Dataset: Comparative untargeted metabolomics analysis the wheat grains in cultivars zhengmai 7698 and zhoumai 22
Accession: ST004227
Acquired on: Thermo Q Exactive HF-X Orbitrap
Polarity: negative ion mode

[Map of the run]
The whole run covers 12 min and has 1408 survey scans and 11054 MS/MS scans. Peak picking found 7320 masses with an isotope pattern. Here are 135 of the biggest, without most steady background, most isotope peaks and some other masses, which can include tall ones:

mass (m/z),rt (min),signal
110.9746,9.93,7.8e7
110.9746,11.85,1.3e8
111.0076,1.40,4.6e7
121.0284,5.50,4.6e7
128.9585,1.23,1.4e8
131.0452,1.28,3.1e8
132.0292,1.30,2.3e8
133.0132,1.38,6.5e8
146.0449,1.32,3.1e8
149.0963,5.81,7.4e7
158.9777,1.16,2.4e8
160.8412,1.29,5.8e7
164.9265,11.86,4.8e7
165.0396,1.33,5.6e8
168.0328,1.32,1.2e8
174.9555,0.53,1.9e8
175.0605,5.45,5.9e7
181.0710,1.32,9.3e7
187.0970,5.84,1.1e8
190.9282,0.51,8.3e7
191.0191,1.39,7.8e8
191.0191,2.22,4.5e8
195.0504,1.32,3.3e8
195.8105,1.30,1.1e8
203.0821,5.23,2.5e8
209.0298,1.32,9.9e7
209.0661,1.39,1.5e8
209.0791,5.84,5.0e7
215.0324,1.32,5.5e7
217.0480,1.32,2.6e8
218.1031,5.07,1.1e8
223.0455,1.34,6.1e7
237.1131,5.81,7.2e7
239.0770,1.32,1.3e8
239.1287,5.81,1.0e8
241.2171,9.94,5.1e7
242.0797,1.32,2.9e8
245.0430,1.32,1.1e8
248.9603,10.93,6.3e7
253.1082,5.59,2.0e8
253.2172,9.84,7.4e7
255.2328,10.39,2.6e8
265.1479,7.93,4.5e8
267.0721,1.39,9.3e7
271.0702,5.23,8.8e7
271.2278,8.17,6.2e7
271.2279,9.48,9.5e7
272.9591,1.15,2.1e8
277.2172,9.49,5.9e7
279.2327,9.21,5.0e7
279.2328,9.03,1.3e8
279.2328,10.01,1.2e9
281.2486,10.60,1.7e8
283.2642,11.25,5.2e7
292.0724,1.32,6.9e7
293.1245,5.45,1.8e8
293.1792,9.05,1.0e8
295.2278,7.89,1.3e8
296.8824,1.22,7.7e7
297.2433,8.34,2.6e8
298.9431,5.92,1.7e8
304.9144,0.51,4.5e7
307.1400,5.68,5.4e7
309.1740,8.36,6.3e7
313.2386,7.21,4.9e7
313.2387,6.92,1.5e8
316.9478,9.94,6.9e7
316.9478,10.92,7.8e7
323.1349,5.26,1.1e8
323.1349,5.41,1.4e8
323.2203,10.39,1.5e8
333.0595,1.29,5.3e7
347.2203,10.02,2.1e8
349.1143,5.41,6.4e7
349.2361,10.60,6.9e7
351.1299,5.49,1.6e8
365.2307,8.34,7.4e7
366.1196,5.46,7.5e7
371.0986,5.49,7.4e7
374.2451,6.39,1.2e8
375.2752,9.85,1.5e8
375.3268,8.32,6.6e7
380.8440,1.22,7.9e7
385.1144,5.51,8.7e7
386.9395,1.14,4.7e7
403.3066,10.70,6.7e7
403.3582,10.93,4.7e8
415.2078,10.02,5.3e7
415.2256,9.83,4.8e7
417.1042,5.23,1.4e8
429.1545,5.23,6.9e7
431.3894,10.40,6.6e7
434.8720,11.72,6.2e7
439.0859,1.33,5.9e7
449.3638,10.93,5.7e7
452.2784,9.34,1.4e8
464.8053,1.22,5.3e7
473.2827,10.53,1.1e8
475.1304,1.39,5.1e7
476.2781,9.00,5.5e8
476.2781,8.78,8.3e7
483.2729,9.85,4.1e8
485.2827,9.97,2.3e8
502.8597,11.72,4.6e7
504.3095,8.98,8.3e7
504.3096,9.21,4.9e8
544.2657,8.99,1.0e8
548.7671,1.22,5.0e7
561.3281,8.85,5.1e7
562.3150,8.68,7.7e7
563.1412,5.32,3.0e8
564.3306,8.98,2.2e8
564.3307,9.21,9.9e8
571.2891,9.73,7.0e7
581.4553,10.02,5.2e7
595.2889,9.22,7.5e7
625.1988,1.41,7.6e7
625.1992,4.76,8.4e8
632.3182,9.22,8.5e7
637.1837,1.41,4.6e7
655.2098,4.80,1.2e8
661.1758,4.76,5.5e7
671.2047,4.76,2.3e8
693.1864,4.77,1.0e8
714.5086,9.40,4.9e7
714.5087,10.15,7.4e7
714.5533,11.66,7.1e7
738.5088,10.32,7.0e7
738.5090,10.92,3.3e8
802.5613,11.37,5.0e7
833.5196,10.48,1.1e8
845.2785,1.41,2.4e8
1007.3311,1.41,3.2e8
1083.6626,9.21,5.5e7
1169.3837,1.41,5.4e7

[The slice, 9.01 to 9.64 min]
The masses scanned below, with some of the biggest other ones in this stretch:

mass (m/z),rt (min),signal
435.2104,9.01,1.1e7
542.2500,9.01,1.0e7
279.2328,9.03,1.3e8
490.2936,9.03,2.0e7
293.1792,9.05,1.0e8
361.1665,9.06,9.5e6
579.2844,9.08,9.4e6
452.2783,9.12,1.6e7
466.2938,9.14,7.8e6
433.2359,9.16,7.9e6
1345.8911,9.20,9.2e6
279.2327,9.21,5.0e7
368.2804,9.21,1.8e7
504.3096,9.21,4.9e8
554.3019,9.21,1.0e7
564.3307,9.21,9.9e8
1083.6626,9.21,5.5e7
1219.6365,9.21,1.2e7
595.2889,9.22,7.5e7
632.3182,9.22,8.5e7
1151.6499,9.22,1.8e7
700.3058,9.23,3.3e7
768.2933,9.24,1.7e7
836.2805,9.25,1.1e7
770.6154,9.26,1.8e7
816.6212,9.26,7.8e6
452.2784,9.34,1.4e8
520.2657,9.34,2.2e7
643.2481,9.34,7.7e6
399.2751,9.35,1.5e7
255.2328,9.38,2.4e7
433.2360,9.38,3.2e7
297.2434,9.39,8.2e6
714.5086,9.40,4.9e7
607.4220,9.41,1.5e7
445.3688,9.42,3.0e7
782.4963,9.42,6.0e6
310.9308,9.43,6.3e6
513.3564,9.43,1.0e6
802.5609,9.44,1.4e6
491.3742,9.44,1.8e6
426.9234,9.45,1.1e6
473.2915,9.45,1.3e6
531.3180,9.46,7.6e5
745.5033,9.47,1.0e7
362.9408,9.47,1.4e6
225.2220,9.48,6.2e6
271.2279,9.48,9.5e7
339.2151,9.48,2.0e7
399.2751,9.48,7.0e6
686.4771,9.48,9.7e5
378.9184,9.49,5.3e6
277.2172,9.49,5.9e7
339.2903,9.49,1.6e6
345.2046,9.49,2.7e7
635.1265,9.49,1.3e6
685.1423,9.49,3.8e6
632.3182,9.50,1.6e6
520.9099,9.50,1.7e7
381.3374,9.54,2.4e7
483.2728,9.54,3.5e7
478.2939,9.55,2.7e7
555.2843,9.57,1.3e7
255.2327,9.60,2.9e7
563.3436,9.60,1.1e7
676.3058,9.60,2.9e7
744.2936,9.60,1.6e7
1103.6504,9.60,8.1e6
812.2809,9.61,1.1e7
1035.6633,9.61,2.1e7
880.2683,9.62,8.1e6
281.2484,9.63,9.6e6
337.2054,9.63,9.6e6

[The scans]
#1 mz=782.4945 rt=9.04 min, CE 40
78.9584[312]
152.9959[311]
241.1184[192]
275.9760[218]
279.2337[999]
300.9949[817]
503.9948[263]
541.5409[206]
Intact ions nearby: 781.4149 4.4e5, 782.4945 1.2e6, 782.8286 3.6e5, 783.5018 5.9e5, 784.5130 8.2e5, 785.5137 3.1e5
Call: Best ion formula, uncertain: C42H73NO10P-. This scan alone may not settle the call.

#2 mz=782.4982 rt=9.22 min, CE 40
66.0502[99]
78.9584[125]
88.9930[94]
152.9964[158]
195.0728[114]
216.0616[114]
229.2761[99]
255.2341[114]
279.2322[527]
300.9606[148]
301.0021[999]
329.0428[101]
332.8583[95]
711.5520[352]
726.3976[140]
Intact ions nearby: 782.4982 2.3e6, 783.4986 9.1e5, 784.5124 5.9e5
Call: Best ion formula, uncertain: C42H73NO10P-.

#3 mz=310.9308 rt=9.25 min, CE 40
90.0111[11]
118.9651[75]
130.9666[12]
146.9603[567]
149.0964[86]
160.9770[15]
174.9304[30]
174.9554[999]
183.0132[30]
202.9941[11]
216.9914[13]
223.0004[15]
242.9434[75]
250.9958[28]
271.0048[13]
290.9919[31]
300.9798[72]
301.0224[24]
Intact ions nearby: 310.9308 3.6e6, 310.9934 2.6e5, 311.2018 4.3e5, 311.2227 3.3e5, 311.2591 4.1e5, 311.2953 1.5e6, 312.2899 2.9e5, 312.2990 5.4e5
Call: Likely inorganic or metal-containing ion. Confidence 0.80.

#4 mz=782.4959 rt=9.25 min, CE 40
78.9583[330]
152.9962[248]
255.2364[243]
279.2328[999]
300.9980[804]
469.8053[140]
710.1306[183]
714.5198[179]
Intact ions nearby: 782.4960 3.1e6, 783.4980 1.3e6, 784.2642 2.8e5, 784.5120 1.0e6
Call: Best ion formula, uncertain: C42H73NO10P-.

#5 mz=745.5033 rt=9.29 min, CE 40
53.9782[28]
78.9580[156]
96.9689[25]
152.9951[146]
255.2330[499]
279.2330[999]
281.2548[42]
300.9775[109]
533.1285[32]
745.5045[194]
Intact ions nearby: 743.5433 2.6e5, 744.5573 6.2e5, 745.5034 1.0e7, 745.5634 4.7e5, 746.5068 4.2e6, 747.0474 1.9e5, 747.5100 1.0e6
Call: The ion is C40H74O10P-. This scan alone may not settle the call.

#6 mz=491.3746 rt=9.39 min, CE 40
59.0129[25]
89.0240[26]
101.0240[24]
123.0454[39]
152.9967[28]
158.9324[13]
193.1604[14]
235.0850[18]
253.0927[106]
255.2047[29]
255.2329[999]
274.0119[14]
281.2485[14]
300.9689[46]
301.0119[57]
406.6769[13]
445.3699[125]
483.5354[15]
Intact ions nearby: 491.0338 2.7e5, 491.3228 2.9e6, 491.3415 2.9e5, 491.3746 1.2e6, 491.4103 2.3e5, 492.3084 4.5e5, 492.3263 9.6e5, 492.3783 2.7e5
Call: Best ion formula, uncertain: C30H51O5-. The spectrum may be mixed.

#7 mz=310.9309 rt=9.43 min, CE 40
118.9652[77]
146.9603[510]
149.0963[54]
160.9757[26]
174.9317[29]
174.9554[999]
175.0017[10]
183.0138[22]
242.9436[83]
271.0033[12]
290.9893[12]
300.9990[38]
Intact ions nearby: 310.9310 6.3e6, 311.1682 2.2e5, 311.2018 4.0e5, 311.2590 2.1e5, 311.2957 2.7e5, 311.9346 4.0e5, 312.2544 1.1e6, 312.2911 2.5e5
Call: Likely inorganic or metal-containing ion. Confidence 0.80.

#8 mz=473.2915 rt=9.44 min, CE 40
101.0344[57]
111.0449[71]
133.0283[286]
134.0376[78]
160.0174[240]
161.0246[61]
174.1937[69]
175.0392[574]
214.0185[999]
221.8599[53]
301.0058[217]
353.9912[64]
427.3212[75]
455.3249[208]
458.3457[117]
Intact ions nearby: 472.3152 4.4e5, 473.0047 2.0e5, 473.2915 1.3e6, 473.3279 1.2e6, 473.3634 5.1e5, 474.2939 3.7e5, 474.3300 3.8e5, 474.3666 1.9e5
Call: Not annotated. The spectrum may be mixed.

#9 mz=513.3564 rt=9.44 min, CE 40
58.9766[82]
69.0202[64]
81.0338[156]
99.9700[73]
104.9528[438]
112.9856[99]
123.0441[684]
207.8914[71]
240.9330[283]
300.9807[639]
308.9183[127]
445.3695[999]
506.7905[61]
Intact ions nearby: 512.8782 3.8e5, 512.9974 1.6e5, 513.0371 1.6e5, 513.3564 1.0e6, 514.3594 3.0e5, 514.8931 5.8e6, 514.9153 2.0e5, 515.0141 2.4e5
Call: Comes out with scan 6, and together they fit one molecule, C29H50O3, as [M+HCOO]- there and [M-H+HCOONa]- here. So this ion is probably C30H50NaO5-.

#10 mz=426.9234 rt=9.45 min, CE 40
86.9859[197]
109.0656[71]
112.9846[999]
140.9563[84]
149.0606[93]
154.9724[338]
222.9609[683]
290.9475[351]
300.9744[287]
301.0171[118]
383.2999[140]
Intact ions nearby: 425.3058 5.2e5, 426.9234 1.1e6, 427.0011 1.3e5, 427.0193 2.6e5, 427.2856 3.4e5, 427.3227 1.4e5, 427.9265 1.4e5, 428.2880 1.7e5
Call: Likely inorganic or metal-containing ion. Confidence 0.80.

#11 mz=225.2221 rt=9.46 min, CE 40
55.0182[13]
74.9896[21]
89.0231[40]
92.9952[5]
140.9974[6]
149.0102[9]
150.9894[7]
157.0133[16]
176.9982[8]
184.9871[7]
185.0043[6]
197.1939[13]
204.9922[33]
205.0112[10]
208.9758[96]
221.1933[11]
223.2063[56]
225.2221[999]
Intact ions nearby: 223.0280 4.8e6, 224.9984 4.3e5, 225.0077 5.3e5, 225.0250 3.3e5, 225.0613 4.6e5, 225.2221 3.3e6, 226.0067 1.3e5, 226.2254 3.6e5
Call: Best ion formula, uncertain: C15H29O-. This ion alone may not settle the call.

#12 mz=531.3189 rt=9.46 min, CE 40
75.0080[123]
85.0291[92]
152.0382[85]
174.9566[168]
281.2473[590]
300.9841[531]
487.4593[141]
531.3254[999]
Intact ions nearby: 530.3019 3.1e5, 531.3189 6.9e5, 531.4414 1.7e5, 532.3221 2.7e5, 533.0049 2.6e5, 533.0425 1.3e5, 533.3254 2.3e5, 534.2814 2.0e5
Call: No confident match or formula.

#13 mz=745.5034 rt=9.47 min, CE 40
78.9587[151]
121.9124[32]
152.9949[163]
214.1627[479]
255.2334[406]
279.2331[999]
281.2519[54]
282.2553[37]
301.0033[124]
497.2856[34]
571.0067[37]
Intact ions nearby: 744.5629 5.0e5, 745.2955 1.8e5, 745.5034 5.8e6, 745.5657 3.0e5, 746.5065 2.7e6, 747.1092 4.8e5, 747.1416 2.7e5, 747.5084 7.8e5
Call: The ion is C40H74O10P-.

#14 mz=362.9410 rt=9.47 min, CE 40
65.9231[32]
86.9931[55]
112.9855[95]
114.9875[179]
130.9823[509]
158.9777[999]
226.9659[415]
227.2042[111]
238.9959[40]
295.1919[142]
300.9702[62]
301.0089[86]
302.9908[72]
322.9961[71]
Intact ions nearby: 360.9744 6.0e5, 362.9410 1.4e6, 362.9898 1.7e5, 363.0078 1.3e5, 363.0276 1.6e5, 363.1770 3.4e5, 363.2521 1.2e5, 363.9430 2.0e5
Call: Likely inorganic or metal-containing ion. Confidence 0.80.

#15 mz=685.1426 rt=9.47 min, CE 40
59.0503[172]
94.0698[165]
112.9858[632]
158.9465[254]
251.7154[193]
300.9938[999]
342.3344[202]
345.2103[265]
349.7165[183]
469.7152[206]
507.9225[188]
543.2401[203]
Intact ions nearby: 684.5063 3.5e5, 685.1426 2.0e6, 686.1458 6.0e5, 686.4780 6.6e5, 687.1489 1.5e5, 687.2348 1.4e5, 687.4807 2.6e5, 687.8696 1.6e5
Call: Likely inorganic or metal-containing ion. This scan alone may not settle the call. Confidence 0.78.

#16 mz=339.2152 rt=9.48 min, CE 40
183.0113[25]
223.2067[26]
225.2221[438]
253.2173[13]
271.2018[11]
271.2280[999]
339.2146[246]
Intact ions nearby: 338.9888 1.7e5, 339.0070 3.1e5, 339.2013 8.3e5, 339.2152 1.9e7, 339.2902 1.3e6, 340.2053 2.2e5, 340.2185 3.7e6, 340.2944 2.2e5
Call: The ion is C17H32NaO5-. This ion alone may not settle the call.

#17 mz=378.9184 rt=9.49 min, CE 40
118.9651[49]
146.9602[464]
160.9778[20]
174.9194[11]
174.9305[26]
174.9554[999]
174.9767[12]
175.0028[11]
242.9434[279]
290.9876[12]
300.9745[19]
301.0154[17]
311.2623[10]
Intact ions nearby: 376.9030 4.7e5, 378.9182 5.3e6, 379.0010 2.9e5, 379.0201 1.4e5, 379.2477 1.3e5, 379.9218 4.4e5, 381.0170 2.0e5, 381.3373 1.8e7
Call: Likely inorganic or metal-containing ion. Confidence 0.80.

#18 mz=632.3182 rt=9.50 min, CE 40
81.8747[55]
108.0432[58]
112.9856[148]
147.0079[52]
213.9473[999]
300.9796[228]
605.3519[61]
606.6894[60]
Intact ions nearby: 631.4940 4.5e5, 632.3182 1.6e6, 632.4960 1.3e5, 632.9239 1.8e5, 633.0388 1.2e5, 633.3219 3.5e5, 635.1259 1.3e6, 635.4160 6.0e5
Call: Best ion formula, uncertain: C28H52NNaO11P-. This ion alone may not settle the call. Confidence 0.78.
Peak formulas, by exact mass: 108.0432: C4H7NNaO- | 112.9856: C2H2NaO4-

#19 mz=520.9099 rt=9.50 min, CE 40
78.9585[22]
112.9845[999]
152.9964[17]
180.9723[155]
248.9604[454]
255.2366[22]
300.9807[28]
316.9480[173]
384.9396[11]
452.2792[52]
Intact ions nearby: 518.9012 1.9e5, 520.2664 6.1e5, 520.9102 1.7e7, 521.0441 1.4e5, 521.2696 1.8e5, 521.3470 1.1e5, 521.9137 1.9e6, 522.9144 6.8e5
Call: Likely inorganic or metal-containing ion. Confidence 0.80.

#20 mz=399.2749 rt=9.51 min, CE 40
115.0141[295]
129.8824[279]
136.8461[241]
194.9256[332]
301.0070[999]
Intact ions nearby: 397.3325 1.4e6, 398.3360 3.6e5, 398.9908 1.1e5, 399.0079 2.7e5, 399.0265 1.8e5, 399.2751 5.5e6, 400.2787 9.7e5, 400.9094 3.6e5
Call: Best ion formula, uncertain: C22H39O6-.

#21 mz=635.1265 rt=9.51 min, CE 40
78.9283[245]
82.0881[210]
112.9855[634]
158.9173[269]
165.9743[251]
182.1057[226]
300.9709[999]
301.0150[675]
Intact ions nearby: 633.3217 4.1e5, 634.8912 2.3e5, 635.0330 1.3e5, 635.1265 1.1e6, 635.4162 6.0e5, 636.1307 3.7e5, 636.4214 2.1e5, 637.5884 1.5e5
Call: Likely inorganic or metal-containing ion. Confidence 0.65.

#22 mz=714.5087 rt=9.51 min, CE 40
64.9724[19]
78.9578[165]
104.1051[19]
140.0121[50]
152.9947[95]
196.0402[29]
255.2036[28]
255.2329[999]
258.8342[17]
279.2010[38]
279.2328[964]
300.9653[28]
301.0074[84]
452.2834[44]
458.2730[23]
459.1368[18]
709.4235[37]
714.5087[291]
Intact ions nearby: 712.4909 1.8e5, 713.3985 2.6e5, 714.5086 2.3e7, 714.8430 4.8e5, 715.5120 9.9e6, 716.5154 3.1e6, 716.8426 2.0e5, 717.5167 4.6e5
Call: The fragments point to phosphatidylethanolamine: PE 16:0_18:2, C39H74NO8P, [M-H]-.
Peak formulas, by exact mass: 78.9578: O3P- | 152.9947: C3H6O5P- | 714.5087: precursor

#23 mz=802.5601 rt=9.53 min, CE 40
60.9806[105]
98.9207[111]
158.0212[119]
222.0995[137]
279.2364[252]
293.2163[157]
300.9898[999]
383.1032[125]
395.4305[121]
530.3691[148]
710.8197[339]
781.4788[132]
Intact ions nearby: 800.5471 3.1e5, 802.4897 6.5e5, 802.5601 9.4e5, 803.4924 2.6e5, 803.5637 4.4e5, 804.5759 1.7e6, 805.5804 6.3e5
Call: The ion is C43H81NO10P-.

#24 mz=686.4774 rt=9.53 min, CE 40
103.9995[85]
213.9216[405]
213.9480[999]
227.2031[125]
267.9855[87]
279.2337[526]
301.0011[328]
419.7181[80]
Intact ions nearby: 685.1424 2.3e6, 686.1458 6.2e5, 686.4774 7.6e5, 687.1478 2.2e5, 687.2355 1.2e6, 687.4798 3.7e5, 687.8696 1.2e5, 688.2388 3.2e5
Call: Best ion formula, uncertain: C37H69NO8P-. Some main peaks are unassigned, so the spectrum may be mixed. The spectrum may be mixed.

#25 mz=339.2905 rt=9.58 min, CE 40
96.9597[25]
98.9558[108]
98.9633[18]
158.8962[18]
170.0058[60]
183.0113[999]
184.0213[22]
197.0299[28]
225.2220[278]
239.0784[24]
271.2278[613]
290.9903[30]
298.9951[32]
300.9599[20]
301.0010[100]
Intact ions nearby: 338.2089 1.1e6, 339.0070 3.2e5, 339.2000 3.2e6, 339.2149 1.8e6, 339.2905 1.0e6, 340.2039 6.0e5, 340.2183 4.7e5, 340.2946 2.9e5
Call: The ion is C21H39O3-. This scan alone may not settle the call. The spectrum may be mixed.

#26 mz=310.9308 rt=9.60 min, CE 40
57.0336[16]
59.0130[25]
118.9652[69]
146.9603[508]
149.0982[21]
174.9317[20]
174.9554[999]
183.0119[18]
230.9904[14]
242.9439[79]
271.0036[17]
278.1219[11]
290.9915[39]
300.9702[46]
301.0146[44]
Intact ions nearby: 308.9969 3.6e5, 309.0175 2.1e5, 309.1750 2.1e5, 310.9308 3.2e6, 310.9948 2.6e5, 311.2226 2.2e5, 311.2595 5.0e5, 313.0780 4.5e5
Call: Likely inorganic or metal-containing ion. Confidence 0.80.

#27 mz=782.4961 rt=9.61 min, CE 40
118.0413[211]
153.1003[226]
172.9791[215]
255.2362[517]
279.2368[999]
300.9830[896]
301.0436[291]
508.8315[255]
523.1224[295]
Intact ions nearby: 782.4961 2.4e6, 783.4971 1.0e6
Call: Elutes with scan 22, and together they fit one molecule, C39H74NO8P, as [M-H]- there and [M-H+HCOONa]- here. Without that clue: Best ion formula, uncertain: C42H73NO10P-. This scan alone may not settle the call. Some main peaks are unassigned, so the spectrum may be mixed.

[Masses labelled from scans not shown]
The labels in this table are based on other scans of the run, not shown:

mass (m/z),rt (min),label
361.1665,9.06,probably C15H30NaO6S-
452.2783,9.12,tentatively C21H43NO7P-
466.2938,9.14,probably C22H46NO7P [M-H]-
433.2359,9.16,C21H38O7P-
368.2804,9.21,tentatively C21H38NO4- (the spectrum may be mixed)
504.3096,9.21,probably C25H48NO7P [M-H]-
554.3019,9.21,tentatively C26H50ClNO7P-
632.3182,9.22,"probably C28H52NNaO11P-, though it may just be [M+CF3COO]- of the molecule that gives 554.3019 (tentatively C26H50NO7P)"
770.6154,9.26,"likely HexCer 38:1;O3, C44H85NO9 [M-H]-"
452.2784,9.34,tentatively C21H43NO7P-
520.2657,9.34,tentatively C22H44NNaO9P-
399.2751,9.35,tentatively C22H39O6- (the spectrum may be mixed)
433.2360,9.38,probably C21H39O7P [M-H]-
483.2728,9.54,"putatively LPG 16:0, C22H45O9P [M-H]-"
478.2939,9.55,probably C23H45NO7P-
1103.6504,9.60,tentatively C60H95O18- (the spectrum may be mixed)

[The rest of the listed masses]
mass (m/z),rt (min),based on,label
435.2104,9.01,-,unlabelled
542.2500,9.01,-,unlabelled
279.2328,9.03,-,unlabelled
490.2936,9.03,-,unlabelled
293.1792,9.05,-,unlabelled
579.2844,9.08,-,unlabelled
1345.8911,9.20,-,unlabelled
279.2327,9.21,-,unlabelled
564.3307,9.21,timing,probably [M+HCOO]- of the molecule that gives 554.3019 (tentatively C26H50NO7P)
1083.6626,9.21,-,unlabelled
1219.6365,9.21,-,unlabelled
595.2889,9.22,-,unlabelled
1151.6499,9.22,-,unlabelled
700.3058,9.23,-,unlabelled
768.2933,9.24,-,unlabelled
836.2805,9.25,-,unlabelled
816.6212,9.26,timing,probably [M+HCOO]- of the molecule that gives 770.6154 (likely HexCer 38:1;O3)
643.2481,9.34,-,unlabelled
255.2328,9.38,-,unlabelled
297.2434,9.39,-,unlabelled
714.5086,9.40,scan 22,"PE 16:0_18:2, C39H74NO8P [M-H]-"
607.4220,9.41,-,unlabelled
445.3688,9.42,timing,probably [M-H]- of the molecule that gives 491.3742 (tentatively C29H50O3)
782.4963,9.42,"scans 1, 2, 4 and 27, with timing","tentatively C42H73NO10P-, though it may just be [M-H+HCOONa]- of the molecule that gives 714.5086 (PE 16:0_18:2)"
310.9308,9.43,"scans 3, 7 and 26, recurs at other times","probably an inorganic or metal-containing ion (perhaps background, or a peak's tail)"
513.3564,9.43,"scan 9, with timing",probably [M-H+HCOONa]- of the molecule that gives 491.3742 (tentatively C29H50O3)
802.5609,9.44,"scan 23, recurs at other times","probably C43H81NO10P- (perhaps background, or a peak's tail)"
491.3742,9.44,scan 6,"tentatively C30H51O5- (the spectrum may be mixed), which with 445.3688 and 513.3564 fits [M+HCOO]- of C29H50O3"
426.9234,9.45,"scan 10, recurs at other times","probably an inorganic or metal-containing ion (perhaps background, or a peak's tail)"
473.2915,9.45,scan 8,unlabelled
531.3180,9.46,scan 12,unlabelled
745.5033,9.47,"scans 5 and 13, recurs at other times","probably C40H74O10P- (perhaps background, or a peak's tail)"
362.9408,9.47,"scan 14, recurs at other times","probably an inorganic or metal-containing ion (perhaps background, or a peak's tail)"
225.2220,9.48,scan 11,tentatively C15H29O-
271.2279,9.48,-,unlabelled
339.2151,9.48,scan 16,probably C17H32NaO5-
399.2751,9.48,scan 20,tentatively C22H39O6-
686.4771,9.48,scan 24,tentatively C37H69NO8P- (the spectrum may be mixed)
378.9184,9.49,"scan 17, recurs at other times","probably an inorganic or metal-containing ion (perhaps background, or a peak's tail)"
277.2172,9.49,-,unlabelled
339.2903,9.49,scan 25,probably C21H39O3- (the spectrum may be mixed)
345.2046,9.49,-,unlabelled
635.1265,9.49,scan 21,probably an inorganic or metal-containing ion
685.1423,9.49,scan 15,probably an inorganic or metal-containing ion
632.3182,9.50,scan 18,tentatively C28H52NNaO11P-
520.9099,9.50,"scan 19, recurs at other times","probably an inorganic or metal-containing ion (perhaps background, or a peak's tail)"
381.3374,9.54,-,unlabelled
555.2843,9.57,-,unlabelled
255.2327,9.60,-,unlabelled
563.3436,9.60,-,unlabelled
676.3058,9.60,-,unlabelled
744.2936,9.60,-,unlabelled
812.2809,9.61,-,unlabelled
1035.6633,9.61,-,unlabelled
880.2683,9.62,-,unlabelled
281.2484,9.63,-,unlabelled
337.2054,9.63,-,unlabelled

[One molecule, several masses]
- At 9.21 min, 2 masses probably come from one molecule, C26H50NO7P: 554.3019 [M+Cl]- and 564.3307 [M+HCOO]-.
- At 9.26 min, 2 masses probably come from one molecule, likely HexCer 38:1;O3 (C44H85NO9): 770.6154 [M-H]- and 816.6212 [M+HCOO]-.
- At 9.44 min, 3 masses probably come from one molecule, C29H50O3: 491.3742 [M+HCOO]-, 445.3688 [M-H]- and 513.3564 [M-H+HCOONa]-.